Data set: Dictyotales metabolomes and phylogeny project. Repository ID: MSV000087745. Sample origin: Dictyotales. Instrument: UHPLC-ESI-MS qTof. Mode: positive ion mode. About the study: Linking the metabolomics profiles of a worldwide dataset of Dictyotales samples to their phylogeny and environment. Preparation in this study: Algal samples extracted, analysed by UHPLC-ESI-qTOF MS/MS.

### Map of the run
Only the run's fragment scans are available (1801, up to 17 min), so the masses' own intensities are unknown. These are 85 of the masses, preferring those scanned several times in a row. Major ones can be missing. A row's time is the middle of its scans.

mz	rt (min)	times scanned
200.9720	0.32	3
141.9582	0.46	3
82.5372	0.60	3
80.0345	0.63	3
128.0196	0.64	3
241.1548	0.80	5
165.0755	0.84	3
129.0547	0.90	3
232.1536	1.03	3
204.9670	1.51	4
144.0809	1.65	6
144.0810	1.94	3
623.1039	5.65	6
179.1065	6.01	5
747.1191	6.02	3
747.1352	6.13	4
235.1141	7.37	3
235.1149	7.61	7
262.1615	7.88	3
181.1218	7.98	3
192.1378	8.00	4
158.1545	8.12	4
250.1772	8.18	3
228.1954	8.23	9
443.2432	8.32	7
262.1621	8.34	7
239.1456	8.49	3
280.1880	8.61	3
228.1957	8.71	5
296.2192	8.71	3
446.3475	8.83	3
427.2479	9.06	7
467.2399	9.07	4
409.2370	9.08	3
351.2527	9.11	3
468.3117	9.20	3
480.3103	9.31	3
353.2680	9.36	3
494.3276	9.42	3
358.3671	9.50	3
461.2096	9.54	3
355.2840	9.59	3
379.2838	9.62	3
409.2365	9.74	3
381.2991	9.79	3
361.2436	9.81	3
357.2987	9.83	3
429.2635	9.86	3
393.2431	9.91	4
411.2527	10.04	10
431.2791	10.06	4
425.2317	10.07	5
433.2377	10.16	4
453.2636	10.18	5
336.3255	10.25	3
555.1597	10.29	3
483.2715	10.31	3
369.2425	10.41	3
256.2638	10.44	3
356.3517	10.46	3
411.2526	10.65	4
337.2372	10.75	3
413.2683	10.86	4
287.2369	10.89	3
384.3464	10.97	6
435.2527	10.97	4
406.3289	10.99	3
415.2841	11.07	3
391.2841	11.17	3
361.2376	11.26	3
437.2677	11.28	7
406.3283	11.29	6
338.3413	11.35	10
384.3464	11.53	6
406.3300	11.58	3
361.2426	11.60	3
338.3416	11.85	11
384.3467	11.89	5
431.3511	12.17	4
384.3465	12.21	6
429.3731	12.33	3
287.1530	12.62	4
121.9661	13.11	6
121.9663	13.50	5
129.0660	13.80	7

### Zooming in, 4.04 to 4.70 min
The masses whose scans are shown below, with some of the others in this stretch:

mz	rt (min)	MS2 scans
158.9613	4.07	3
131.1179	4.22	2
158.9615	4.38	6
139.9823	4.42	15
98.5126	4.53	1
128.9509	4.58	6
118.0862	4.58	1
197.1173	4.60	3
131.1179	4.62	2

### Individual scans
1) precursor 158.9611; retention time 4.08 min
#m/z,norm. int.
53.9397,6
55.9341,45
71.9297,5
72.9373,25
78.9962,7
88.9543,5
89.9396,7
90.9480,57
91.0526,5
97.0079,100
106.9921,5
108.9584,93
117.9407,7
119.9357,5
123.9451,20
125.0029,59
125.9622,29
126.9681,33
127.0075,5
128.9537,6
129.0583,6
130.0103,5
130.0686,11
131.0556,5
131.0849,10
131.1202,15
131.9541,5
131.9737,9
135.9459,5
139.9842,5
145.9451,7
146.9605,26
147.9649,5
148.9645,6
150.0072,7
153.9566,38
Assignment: Likely inorganic or metal-containing ion.

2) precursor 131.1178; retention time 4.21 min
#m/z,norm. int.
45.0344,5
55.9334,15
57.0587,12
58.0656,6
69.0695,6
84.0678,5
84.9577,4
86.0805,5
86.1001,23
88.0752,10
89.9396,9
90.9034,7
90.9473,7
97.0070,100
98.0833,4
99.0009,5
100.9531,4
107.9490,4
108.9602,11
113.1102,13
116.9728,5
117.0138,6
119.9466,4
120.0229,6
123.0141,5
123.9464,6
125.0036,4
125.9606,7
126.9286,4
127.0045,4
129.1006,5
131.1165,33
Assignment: Ion formula probably C6H15N2O+. Much of the strong signal is not assigned to this ion.

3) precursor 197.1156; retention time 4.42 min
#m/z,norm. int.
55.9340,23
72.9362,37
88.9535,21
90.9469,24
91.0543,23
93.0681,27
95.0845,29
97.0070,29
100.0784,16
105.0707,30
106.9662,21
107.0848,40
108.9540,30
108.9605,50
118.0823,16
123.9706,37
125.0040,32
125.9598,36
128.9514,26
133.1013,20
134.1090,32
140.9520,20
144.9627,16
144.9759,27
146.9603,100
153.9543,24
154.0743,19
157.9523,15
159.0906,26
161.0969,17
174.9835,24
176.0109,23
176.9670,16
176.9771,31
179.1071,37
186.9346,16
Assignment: Ion formula probably C11H17O3+. This scan alone may not settle the call. Much of the strong signal is not assigned to this ion.

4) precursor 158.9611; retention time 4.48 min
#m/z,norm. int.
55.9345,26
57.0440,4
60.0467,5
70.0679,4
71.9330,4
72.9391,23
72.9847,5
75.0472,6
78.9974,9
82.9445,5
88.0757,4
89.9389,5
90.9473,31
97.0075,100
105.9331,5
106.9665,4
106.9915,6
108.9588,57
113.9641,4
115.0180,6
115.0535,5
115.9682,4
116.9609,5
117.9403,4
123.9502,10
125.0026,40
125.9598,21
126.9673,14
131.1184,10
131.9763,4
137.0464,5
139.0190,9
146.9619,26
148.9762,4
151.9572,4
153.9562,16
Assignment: Likely inorganic or metal-containing ion.

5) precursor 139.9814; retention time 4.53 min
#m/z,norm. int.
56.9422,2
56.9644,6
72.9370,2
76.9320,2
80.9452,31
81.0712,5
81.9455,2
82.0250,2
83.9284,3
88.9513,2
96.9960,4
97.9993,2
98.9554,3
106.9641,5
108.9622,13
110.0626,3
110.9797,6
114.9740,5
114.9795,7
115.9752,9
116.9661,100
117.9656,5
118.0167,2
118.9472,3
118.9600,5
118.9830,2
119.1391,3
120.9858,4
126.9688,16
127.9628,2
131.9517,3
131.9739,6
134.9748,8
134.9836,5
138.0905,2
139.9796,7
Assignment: Likely inorganic or metal-containing ion.

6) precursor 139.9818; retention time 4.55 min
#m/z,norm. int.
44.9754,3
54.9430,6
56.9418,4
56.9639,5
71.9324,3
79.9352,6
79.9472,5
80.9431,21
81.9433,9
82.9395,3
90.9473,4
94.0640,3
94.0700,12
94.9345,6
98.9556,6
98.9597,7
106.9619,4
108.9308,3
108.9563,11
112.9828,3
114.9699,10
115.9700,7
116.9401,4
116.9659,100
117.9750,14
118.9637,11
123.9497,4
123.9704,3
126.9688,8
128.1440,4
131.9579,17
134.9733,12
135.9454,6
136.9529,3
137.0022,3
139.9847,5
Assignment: Likely inorganic or metal-containing ion.

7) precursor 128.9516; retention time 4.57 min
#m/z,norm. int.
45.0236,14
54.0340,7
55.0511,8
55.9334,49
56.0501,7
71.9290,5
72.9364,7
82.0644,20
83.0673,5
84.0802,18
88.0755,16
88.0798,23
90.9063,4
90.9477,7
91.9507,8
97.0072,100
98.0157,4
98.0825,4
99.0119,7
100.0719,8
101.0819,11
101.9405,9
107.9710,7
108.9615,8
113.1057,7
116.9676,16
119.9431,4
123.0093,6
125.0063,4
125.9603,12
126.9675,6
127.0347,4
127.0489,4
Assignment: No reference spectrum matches. No formula scored well.

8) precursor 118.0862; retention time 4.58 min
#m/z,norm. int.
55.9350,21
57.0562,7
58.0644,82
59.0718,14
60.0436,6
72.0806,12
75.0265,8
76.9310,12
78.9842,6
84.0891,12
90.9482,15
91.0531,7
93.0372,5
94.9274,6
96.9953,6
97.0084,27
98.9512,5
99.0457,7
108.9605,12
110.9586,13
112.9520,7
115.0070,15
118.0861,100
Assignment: The ion is C5H12NO2+.

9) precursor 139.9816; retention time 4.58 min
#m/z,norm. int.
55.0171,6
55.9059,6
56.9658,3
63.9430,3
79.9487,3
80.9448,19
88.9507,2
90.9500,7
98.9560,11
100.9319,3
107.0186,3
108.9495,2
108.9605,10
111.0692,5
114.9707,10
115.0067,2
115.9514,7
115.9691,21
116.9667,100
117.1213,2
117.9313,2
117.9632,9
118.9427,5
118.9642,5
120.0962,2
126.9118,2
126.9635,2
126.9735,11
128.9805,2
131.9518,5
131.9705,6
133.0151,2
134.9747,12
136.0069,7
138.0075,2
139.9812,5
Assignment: Likely inorganic or metal-containing ion.

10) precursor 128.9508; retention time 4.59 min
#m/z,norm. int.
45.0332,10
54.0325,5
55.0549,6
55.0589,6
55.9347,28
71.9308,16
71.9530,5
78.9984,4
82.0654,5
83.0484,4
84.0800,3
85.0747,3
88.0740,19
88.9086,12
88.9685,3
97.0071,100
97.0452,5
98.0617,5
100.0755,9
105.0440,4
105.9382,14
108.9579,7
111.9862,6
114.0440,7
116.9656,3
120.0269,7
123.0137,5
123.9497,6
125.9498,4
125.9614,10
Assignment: Ion formula probably C2H3Cl2O2+. This scan alone may not settle the call. Much of the strong signal is not assigned to this ion.

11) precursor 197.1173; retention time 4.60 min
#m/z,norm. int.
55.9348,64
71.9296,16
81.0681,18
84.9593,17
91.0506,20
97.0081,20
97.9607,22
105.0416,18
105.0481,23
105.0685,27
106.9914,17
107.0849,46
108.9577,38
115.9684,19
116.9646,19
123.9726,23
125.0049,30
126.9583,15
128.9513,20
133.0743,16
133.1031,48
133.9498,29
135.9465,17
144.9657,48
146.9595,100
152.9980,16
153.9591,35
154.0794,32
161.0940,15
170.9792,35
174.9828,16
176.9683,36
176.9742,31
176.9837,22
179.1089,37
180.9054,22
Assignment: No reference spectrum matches. No formula scored well. By mass alone: 107.0849 C8H11+.

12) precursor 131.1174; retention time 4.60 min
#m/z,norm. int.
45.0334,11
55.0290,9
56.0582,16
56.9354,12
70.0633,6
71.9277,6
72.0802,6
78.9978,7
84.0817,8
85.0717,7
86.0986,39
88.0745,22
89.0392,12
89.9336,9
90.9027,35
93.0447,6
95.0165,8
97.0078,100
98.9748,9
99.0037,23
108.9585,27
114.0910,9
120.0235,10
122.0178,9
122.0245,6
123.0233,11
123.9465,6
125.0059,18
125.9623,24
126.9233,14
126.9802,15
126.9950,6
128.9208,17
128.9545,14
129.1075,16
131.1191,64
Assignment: Ion formula probably C6H15N2O+. Much of the strong signal is not assigned to this ion.

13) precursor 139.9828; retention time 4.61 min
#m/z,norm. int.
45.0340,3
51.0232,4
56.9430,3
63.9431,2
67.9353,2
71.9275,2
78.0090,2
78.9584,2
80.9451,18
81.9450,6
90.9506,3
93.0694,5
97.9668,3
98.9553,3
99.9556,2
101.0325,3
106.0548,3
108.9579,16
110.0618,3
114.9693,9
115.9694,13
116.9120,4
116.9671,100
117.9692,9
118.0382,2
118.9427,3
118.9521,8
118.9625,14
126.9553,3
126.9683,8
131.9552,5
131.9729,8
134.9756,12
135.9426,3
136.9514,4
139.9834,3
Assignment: Likely inorganic or metal-containing ion.

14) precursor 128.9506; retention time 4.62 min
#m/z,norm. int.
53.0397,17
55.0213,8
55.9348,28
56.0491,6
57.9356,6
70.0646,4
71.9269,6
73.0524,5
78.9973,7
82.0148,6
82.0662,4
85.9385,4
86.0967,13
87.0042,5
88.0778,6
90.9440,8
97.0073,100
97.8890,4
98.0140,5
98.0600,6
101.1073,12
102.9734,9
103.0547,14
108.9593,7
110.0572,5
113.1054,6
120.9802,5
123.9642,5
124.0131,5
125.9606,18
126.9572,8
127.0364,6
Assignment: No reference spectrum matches. No formula scored well.

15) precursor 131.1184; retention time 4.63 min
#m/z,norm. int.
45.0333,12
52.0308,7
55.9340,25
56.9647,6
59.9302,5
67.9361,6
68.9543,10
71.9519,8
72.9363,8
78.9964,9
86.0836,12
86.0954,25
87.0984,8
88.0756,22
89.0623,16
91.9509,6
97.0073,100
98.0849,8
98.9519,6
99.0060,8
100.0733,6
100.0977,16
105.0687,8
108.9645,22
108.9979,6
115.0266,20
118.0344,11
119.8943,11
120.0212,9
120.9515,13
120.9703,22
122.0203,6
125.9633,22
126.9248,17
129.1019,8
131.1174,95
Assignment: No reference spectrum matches. No formula scored well. By mass alone: 88.0756 C4H10NO+, 45.0333 C2H5O+.

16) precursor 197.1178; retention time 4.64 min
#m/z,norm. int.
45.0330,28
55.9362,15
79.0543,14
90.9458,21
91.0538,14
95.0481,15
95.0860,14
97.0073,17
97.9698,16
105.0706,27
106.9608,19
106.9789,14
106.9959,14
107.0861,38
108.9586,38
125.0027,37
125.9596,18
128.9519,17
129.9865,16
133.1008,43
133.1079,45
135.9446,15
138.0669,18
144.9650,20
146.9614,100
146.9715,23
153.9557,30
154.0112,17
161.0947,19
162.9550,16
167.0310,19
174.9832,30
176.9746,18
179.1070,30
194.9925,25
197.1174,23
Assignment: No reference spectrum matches. No formula scored well. Precursor loses H2O to 179.1070. By mass alone: 133.1008 C10H13+, 107.0861 C8H11+, 105.0706 C8H9+, 95.0860 C7H11+, 91.0538 C7H7+, 79.0543 C6H7+, 45.0330 C2H5O+.

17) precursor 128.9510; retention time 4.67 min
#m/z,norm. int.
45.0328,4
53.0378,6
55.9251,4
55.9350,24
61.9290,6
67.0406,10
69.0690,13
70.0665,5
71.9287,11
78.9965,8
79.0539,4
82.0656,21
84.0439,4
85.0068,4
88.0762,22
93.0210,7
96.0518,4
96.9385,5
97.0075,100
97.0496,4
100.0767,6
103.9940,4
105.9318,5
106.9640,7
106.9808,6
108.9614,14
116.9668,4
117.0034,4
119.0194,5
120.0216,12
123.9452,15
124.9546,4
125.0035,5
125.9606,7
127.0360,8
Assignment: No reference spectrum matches. No formula scored well.

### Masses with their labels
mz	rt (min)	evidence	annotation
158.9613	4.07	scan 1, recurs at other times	probably an inorganic or metal-containing ion (perhaps background, or a peak's tail)
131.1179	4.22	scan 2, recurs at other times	tentatively C6H15N2O+ (the spectrum may be mixed) (perhaps background, or a peak's tail)
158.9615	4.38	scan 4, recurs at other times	probably an inorganic or metal-containing ion (perhaps background, or a peak's tail)
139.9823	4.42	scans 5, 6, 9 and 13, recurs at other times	probably an inorganic or metal-containing ion (perhaps background, or a peak's tail)
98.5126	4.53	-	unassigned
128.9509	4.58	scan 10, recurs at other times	tentatively C2H3Cl2O2+ (the spectrum may be mixed) (perhaps background, or a peak's tail)
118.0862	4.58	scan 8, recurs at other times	probably C5H12NO2+ (perhaps background, or a peak's tail)
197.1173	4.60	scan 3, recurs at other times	tentatively C11H17O3+ (the spectrum may be mixed) (perhaps background, or a peak's tail)
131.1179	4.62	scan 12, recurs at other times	tentatively C6H15N2O+ (the spectrum may be mixed) (perhaps background, or a peak's tail)